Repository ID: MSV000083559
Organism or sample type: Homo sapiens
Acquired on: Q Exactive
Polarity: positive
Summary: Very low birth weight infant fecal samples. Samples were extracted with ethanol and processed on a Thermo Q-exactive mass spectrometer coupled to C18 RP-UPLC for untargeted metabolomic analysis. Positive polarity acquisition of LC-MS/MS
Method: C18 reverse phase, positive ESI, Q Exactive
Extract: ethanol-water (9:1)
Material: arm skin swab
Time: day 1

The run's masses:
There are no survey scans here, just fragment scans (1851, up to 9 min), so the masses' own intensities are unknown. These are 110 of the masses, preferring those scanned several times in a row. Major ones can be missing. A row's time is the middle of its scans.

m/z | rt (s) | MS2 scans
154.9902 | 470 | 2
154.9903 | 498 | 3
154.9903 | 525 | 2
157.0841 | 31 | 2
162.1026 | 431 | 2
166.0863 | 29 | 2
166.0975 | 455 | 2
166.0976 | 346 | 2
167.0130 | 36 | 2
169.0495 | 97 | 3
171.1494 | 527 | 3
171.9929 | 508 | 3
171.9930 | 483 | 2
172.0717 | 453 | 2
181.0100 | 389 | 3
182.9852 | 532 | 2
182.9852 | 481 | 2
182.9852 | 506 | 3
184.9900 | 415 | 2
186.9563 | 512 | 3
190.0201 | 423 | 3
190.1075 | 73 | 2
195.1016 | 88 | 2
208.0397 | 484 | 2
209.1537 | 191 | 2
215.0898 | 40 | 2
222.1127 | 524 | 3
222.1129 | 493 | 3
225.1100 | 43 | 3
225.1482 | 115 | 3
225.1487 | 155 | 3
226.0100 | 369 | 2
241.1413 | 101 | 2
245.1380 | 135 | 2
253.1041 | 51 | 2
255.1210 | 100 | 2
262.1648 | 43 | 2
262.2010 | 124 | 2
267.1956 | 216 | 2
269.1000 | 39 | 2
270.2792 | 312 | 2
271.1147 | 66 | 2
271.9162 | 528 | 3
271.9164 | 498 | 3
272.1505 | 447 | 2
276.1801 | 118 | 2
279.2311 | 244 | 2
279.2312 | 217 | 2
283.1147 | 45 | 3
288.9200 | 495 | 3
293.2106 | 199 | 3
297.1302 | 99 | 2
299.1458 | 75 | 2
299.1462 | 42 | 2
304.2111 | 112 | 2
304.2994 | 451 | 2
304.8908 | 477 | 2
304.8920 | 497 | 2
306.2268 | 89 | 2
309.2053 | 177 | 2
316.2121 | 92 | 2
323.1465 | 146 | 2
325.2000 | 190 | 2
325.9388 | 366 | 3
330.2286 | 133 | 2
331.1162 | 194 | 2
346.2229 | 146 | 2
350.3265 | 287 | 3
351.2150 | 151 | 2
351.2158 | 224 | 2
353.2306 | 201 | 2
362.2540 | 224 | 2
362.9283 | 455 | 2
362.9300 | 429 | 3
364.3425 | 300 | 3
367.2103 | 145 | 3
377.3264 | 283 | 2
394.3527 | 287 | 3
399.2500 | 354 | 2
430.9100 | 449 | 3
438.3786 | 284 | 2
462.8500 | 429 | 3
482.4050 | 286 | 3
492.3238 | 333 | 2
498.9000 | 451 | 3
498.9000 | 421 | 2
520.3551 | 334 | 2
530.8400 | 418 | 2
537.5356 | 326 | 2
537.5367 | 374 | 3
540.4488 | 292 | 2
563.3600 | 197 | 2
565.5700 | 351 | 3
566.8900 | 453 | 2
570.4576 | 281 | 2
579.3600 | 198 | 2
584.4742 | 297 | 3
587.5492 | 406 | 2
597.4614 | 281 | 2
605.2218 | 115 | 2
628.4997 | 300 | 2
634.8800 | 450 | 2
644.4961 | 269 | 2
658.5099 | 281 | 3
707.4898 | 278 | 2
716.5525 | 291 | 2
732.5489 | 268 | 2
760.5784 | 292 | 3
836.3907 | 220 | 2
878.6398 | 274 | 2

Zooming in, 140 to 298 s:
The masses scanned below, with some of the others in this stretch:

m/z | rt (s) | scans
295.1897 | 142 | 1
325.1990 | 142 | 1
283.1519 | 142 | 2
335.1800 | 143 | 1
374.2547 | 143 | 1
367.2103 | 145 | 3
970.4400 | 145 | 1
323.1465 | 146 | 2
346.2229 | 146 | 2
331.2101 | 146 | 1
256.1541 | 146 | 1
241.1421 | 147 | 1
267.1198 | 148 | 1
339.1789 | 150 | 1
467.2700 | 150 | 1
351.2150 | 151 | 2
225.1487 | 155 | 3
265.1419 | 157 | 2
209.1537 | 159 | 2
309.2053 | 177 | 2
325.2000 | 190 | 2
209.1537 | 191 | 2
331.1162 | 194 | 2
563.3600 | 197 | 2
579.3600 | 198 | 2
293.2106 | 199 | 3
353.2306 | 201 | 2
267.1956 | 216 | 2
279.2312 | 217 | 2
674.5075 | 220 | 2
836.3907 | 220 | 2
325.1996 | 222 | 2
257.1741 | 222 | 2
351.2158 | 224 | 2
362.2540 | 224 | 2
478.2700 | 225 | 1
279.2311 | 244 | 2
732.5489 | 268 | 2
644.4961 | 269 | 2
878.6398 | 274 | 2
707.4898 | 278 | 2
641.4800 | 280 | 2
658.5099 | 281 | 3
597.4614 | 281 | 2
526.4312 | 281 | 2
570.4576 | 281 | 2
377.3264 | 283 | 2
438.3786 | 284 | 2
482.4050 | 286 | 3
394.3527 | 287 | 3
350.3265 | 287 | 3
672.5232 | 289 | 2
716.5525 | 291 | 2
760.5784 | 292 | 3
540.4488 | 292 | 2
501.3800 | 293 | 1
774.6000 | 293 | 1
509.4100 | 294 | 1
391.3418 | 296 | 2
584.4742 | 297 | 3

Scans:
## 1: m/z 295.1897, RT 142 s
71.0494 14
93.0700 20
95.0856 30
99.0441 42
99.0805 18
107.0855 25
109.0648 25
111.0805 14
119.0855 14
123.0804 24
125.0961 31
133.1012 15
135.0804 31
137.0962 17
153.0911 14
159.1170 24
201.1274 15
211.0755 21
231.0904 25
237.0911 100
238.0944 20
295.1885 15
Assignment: Likely formula C17H26O4 ([M+H]+, ion C17H27O4+). Estimated probability 0.80.
Assigned peaks:
71.0494 C4H7O+
93.0700 C7H9+
95.0856 C7H11+
99.0441 C5H7O2+
99.0805 C6H11O+
107.0855 C8H11+
109.0648 C7H9O+
111.0805 C7H11O+
119.0855 C9H11+
123.0804 C8H11O+
125.0961 C8H13O+
133.1012 C10H13+
135.0804 C9H11O+
137.0962 C9H13O+
153.0911 C9H13O2+
159.1170 C12H15+
201.1274 C14H17O+
295.1885 C17H27O4+ (precursor)

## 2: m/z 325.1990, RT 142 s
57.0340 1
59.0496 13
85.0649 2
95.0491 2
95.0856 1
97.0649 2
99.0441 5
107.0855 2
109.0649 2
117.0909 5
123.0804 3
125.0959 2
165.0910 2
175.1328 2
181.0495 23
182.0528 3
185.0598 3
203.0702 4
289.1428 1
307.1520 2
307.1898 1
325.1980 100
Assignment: Formula candidates: C18H29O5+, score 0.60. Assuming C18H29O5+: assigned ions: 307.1898 C18H27O4+, 181.0495 C9H9O4+, 175.1328 C9H19O3+, 165.0910 C10H13O2+, 125.0959 C8H13O+, 123.0804 C8H11O+, 117.0909 C6H13O2+, 109.0649 C7H9O+, 107.0855 C8H11+, 99.0441 C5H7O2+, 97.0649 C6H9O+, 95.0856 C7H11+, 95.0491 C6H7O+, 85.0649 C5H9O+, 59.0496 C3H7O+, 57.0340 C3H5O+.

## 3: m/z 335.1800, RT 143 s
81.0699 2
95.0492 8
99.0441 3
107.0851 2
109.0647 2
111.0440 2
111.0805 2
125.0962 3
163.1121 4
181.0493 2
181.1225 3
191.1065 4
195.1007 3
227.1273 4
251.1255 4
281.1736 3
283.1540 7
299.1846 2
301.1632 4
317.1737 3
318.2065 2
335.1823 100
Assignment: Small ions: 107.0851 C8H11+, 81.0699 C6H9+.

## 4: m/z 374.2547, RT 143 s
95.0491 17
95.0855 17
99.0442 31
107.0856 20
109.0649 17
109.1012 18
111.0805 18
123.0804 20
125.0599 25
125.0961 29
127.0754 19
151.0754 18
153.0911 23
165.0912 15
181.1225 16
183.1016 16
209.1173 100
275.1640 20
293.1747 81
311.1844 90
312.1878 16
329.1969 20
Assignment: Likely formula C19H32O6 ([M+NH4]+, ion C19H36NO6+). Estimated probability 0.86.
Assigned peaks:
95.0491 C6H7O+
95.0855 C7H11+
99.0442 C5H7O2+
107.0856 C8H11+
109.0649 C7H9O+
109.1012 C8H13+
111.0805 C7H11O+
123.0804 C8H11O+
125.0599 C7H9O2+
125.0961 C8H13O+
127.0754 C7H11O2+
151.0754 C9H11O2+
153.0911 C9H13O2+
165.0912 C10H13O2+
181.1225 C11H17O2+
183.1016 C10H15O3+
275.1640 C17H23O3+
293.1747 C17H25O4+
311.1844 C17H27O5+
329.1969 C17H29O6+

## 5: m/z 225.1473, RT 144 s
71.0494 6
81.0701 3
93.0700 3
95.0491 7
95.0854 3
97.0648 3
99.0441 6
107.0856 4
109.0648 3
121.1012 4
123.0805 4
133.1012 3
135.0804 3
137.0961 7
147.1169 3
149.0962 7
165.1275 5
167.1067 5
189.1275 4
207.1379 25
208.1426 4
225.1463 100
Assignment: Losses from the precursor: H2O to 207.1379, C2H4O2 to 165.1275. Formula candidates: C13H21O3+, score 0.90. Assuming C13H21O3+: peaks explained: 207.1379 C13H19O2+, 189.1275 C13H17O+, 167.1067 C10H15O2+, 165.1275 C11H17O+, 149.0962 C10H13O+, 147.1169 C11H15+, 137.0961 C9H13O+, 135.0804 C9H11O+, 133.1012 C10H13+, 123.0805 C8H11O+, 121.1012 C9H13+, 109.0648 C7H9O+, 107.0856 C8H11+, 99.0441 C5H7O2+, 97.0648 C6H9O+, 95.0854 C7H11+, 95.0491 C6H7O+, 93.0700 C7H9+, 81.0701 C6H9+, 71.0494 C4H7O+. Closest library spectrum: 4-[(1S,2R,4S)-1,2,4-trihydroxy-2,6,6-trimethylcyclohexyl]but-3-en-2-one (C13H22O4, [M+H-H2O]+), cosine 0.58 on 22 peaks; too weak to name it. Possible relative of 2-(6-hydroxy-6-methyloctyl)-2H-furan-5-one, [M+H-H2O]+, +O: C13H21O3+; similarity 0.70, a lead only.

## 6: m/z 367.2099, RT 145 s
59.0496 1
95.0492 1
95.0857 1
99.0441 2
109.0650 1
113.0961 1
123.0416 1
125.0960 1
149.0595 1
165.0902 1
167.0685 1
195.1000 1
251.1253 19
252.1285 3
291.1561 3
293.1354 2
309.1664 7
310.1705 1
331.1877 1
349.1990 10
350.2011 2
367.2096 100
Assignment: Probably not a sample metabolite as such: magnesium adduct ion, MgC16H36O5Cl+. Estimated probability 0.67.

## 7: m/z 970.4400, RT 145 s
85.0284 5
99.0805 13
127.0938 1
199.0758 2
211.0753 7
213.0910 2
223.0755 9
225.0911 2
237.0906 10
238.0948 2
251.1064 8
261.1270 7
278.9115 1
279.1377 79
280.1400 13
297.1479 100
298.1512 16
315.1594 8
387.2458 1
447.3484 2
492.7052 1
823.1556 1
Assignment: Likely formula C25H32O9 ([2M+NH4]+, ion C50H68NO18+). This ion alone may not settle the call. Estimated probability 0.87.
Assigned peaks:
85.0284 C4H5O2+
99.0805 C6H11O+
211.0753 C14H11O2+
223.0755 C15H11O2+
237.0906 C16H13O2+
251.1064 C17H15O2+
261.1270 C19H17O+
279.1377 C19H19O2+
297.1479 C19H21O3+
315.1594 C19H23O4+

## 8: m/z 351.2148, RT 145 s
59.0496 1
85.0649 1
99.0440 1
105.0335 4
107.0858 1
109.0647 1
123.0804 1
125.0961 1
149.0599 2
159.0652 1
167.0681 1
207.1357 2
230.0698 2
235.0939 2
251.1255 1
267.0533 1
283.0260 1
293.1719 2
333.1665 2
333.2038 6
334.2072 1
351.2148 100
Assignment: Likely formula C18H32O5 ([M+Na]+, ion C18H32NaO5+). Estimated probability 0.73.
Assigned peaks:
59.0496 C3H7O+
85.0649 C5H9O+
99.0440 C5H7O2+
105.0335 C7H5O+
107.0858 C8H11+
109.0647 C7H9O+
123.0804 C8H11O+
125.0961 C8H13O+
149.0599 C9H9O2+
159.0652 C7H11O4+
167.0681 C7H12NaO3+
207.1357 C11H20NaO2+
235.0939 C11H16NaO4+
251.1255 C12H20NaO4+
293.1719 C15H26NaO4+
333.2038 C18H30NaO4+
351.2148 C18H32NaO5+ (precursor)

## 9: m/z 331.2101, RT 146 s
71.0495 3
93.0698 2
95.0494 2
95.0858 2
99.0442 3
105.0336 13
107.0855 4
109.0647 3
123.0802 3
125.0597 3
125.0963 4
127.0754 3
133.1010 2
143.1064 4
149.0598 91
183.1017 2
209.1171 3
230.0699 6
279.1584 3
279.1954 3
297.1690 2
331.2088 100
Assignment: Best ion formula, uncertain: C15H32NaO6+. This ion alone may not settle the call.

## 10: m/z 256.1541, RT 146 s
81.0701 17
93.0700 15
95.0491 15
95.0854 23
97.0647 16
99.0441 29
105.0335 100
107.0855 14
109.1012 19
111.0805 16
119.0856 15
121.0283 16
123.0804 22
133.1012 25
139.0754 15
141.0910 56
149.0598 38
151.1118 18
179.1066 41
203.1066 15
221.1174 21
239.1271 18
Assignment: Likely formula C13H18O4 ([M+NH4]+, ion C13H22NO4+). Estimated probability 0.88.
Assigned peaks:
81.0701 C6H9+
93.0700 C7H9+
95.0491 C6H7O+
95.0854 C7H11+
97.0647 C6H9O+
99.0441 C5H7O2+
105.0335 C7H5O+
107.0855 C8H11+
109.1012 C8H13+
111.0805 C7H11O+
119.0856 C9H11+
121.0283 C7H5O2+
123.0804 C8H11O+
133.1012 C10H13+
139.0754 C8H11O2+
141.0910 C8H13O2+
151.1118 C10H15O+
179.1066 C11H15O2+
203.1066 C13H15O2+
221.1174 C13H17O3+
239.1271 C13H19O4+

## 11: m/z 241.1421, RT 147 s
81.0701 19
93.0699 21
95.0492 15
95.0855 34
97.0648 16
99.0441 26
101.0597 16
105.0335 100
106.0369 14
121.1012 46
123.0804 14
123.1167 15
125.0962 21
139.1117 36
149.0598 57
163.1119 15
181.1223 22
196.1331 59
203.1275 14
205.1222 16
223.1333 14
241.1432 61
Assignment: Best ion formula, uncertain: C13H21O4+. Estimated probability 0.87.
Assigned peaks:
81.0701 C6H9+
93.0699 C7H9+
95.0492 C6H7O+
95.0855 C7H11+
97.0648 C6H9O+
99.0441 C5H7O2+
101.0597 C5H9O2+
105.0335 C7H5O+
121.1012 C9H13+
123.0804 C8H11O+
123.1167 C9H15+
125.0962 C8H13O+
139.1117 C9H15O+
163.1119 C11H15O+
181.1223 C11H17O2+
203.1275 C10H19O4+
205.1222 C13H17O2+
223.1333 C13H19O3+
241.1432 C13H21O4+ (precursor)
Possible structures for C13H20O4 [M+H]+ (probability):
0.04 bis(prop-2-enyl) heptanedioate, C=CCOC(=O)CCCCCC(=O)OCC=C
0.03 C#CCOC(=O)CCCCCCCCC(=O)O (in silico)
0.03 9-acetyloxynona-2,7-dienyl acetate, CC(=O)OCC=CCCCC=CCOC(C)=O
0.90 not listed

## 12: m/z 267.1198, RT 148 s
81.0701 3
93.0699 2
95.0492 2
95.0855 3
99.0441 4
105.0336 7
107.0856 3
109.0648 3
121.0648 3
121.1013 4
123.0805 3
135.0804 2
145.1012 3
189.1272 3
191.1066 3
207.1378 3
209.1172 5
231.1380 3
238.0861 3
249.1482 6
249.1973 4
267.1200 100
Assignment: Best ion formula, uncertain: C12H20NaO5+. Estimated probability 0.56.
Assigned peaks:
81.0701 C6H9+
93.0699 C7H9+
95.0492 C6H7O+
95.0855 C7H11+
99.0441 C5H7O2+
105.0336 C7H5O+
107.0856 C8H11+
109.0648 C7H9O+
121.0648 C8H9O+
121.1013 C9H13+
123.0805 C8H11O+
135.0804 C9H11O+
145.1012 C11H13+
191.1066 C12H15O2+
209.1172 C12H17O3+
267.1200 C12H20NaO5+ (precursor)

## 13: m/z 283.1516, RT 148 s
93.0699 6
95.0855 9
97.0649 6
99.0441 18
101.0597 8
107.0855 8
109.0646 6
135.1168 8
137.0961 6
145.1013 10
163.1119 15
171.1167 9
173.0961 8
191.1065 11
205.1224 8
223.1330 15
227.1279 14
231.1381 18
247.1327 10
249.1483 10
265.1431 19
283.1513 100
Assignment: Small ions: 171.1167 C13H15+, 145.1013 C11H13+, 107.0855 C8H11+, 95.0855 C7H11+, 93.0699 C7H9+.

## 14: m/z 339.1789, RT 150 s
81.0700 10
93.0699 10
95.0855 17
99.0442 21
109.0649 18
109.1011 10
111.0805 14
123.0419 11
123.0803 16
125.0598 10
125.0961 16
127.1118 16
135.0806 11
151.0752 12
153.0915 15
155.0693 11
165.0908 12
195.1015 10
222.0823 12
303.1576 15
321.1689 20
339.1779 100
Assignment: Composition C18H27O6+; not identified further. A better scan would help confirm this. Estimated probability 0.97.
Assigned peaks:
81.0700 C6H9+
93.0699 C7H9+
95.0855 C7H11+
99.0442 C5H7O2+
109.0649 C7H9O+
109.1011 C8H13+
111.0805 C7H11O+
123.0803 C8H11O+
125.0598 C7H9O2+
125.0961 C8H13O+
127.1118 C8H15O+
135.0806 C9H11O+
151.0752 C9H11O2+
153.0915 C9H13O2+
165.0908 C10H13O2+
195.1015 C11H15O3+
303.1576 C18H23O4+
321.1689 C18H25O5+
339.1779 C18H27O6+ (precursor)

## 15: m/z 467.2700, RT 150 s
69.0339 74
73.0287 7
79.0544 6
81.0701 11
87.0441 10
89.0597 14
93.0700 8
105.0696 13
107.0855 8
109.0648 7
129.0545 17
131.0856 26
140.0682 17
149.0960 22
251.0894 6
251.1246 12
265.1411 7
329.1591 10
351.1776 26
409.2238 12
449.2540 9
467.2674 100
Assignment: Small ions: 131.0856 C10H11+, 107.0855 C8H11+, 105.0696 C8H9+, 93.0700 C7H9+, 89.0597 C4H9O2+, 87.0441 C4H7O2+, 81.0701 C6H9+, 79.0544 C6H7+, 73.0287 C3H5O2+, 69.0339 C4H5O+.

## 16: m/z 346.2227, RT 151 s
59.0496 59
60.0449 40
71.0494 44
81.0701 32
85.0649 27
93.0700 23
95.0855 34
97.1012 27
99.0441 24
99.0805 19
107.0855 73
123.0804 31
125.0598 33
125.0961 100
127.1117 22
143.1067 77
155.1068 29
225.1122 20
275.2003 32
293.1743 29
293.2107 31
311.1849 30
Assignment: Best ion formula, uncertain: C17H32NO6+. Estimated probability 0.81.
Assigned peaks:
59.0496 C3H7O+
71.0494 C4H7O+
81.0701 C6H9+
85.0649 C5H9O+
93.0700 C7H9+
95.0855 C7H11+
97.1012 C7H13+
99.0441 C5H7O2+
99.0805 C6H11O+
107.0855 C8H11+
123.0804 C8H11O+
125.0598 C7H9O2+
125.0961 C8H13O+
127.1117 C8H15O+
143.1067 C8H15O2+
155.1068 C9H15O2+
293.1743 C17H25O4+
311.1849 C17H27O5+

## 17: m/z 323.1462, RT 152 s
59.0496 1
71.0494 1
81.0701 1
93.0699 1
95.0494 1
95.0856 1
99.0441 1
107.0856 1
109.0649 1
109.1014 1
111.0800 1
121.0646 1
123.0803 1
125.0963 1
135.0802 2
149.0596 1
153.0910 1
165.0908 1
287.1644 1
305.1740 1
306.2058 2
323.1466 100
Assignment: Composition C15H24NaO6+; not identified further. This ion alone may not settle the call. Estimated probability 0.96.
Assigned peaks:
59.0496 C3H7O+
71.0494 C4H7O+
81.0701 C6H9+
93.0699 C7H9+
95.0494 C6H7O+
95.0856 C7H11+
99.0441 C5H7O2+
107.0856 C8H11+
109.0649 C7H9O+
109.1014 C8H13+
111.0800 C7H11O+
121.0646 C8H9O+
123.0803 C8H11O+
125.0963 C8H13O+
135.0802 C9H11O+
149.0596 C9H9O2+
153.0910 C9H13O2+
165.0908 C10H13O2+
323.1466 C15H24NaO6+ (precursor)

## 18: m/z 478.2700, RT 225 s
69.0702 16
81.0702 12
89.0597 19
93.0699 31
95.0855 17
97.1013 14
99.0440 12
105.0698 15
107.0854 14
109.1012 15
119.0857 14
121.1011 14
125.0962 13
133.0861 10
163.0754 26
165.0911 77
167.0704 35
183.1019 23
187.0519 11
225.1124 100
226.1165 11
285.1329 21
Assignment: Small ions: 121.1011 C9H13+, 119.0857 C9H11+, 109.1012 C8H13+, 107.0854 C8H11+, 105.0698 C8H9+, 97.1013 C7H13+, 95.0855 C7H11+, 93.0699 C7H9+, 89.0597 C4H9O2+, 81.0702 C6H9+, 69.0702 C5H9+.

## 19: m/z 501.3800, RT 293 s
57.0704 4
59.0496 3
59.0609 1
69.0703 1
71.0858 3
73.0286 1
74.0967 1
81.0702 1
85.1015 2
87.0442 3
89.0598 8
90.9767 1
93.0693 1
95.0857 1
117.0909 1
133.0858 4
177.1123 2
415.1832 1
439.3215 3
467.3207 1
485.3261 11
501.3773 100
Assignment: Best ion formula, uncertain: C28H53O7+. A better scan would help confirm this. Estimated probability 0.74.
Assigned peaks:
57.0704 C4H9+
59.0496 C3H7O+
69.0703 C5H9+
71.0858 C5H11+
73.0286 C3H5O2+
81.0702 C6H9+
85.1015 C6H13+
87.0442 C4H7O2+
93.0693 C7H9+
95.0857 C7H11+
117.0909 C6H13O2+
501.3773 C28H53O7+ (precursor)

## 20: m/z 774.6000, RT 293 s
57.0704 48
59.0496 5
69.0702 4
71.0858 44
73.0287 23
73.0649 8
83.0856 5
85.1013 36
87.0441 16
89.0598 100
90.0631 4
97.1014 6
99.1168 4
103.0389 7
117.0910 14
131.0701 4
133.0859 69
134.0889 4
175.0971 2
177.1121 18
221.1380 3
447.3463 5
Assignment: Likely formula C39H80O13 ([M+NH4]+, ion C39H84NO13+). Estimated probability 0.80.
Assigned peaks:
57.0704 C4H9+
59.0496 C3H7O+
69.0702 C5H9+
71.0858 C5H11+
73.0287 C3H5O2+
73.0649 C4H9O+
83.0856 C6H11+
85.1013 C6H13+
87.0441 C4H7O2+
89.0598 C4H9O2+
97.1014 C7H13+
103.0389 C4H7O3+
117.0910 C6H13O2+
133.0859 C6H13O3+
177.1121 C8H17O4+
Possible structures for C39H80O13 [M+NH4]+ (probability):
0.08 CCCCCCCCCCCCCCCOCCOCCOCCOCCOCCOCCOCCOCCOCCOCCOCCOCCO
0.03 CCCCCCCCCCCCCOCC(C)OCC(C)OCCOCCOCCOCCOCCOCCOCCOCCOCCOCCO (in silico)
0.03 CCCCCCCCCCCCOCC(C)OCC(C)OCC(C)OCCOCCOCCOCCOCCOCCOCCOCCOCCO (in silico)
0.86 not listed

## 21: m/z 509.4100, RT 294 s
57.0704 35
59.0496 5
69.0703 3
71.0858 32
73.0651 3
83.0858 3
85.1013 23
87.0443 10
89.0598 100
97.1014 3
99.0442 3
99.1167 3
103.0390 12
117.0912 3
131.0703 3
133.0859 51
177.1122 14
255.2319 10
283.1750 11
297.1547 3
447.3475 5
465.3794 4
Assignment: Small ions: 103.0390 C4H7O3+, 89.0598 C4H9O2+, 87.0443 C4H7O2+, 85.1013 C6H13+, 71.0858 C5H11+, 57.0704 C4H9+.

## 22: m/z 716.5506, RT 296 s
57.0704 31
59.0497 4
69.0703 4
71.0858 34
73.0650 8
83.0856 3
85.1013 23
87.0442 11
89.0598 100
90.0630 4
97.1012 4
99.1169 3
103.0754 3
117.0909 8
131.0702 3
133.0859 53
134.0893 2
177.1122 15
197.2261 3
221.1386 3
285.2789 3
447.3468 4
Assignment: Tentatively CCCCCCCCCCCCCCOCCOCCOCCOCCOCCOCCOCCOCCOCCOCCOCCO or a related isomer (C36H74O12, [M+NH4]+). Estimated probability 0.56.
Assigned peaks:
57.0704 C4H9+
71.0858 C5H11+
73.0650 C4H9O+
85.1013 C6H13+
87.0442 C4H7O2+
89.0598 C4H9O2+
97.1012 C7H13+
117.0909 C6H13O2+
133.0859 C6H13O3+
177.1122 C8H17O4+

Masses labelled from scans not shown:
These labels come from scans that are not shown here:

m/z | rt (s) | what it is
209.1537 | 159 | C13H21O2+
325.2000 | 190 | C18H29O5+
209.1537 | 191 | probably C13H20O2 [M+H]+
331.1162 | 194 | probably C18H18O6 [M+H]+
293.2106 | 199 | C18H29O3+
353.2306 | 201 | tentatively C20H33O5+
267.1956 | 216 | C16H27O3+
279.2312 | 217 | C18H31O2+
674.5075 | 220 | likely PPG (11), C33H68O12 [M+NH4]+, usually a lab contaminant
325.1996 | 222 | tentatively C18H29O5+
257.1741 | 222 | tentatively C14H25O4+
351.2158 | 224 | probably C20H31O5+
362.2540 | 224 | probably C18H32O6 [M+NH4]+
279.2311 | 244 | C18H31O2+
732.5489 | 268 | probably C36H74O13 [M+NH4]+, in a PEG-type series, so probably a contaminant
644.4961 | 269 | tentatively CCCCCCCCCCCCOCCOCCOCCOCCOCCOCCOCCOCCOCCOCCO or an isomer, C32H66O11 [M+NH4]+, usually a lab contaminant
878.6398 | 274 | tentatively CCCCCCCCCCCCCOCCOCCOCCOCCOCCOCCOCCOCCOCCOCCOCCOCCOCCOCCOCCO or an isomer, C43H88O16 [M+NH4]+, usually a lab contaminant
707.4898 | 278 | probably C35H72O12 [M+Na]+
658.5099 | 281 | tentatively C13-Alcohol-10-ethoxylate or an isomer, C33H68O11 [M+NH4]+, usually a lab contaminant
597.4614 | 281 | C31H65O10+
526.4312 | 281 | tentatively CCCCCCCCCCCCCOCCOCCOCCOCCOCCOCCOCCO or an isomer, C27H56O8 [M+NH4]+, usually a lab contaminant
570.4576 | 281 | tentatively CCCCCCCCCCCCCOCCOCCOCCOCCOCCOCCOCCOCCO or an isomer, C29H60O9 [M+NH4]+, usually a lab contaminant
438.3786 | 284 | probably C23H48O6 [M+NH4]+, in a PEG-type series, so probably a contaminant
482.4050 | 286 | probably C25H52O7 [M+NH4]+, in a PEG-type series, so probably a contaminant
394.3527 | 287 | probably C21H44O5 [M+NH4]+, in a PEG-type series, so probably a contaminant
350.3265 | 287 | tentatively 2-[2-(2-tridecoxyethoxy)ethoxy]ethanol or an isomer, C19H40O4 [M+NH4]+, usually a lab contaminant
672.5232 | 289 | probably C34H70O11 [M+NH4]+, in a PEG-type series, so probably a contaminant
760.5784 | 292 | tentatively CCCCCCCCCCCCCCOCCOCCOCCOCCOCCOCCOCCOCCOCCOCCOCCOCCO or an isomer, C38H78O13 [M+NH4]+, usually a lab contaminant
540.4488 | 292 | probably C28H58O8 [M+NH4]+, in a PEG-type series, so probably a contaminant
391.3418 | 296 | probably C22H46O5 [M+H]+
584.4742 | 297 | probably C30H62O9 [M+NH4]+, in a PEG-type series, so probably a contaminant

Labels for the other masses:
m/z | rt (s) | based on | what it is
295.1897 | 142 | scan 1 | probably C17H26O4 [M+H]+
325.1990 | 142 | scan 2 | not assigned
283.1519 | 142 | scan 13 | not assigned
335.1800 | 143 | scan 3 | not assigned
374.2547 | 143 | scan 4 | probably C19H32O6 [M+NH4]+
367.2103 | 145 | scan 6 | probably a magnesium adduct ion
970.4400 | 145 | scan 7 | probably C25H32O9 [2M+NH4]+
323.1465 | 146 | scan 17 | probably C15H24NaO6+
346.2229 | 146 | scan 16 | tentatively C17H32NO6+
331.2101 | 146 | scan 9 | tentatively C15H32NaO6+
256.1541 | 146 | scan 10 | probably C13H18O4 [M+NH4]+
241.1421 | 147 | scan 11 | tentatively C13H21O4+
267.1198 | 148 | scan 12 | tentatively C12H20NaO5+
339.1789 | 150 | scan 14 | probably C18H27O6+
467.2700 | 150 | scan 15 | not assigned
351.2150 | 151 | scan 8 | probably C18H32O5 [M+Na]+
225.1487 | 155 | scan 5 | not assigned
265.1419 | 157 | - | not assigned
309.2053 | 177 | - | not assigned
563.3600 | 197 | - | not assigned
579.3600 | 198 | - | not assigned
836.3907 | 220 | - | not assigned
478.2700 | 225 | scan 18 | not assigned
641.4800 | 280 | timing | probably [M+H]+ of the molecule that gives 658.5099 (tentatively C13-Alcohol-10-ethoxylate or an isomer), usually a lab contaminant
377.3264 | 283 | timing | probably [M+H]+ of the molecule that gives 394.3527 (C21H44O5), in a PEG-type series, so probably a contaminant
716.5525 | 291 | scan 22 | tentatively CCCCCCCCCCCCCCOCCOCCOCCOCCOCCOCCOCCOCCOCCOCCOCCO or an isomer, C36H74O12 [M+NH4]+, usually a lab contaminant
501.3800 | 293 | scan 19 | tentatively C28H53O7+, in a PEG-type series, so probably a contaminant
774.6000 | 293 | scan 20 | probably C39H80O13 [M+NH4]+
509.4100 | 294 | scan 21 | not assigned

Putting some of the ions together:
- At 281 s, 2 masses probably come from one molecule, tentatively C13-Alcohol-10-ethoxylate or an isomer (C33H68O11), usually a lab contaminant: 658.5099 [M+NH4]+ and 641.4800 [M+H]+.
- At 287 s, 2 masses probably come from one molecule, C21H44O5, in a PEG-type series, so probably a contaminant: 394.3527 [M+NH4]+ and 377.3264 [M+H]+.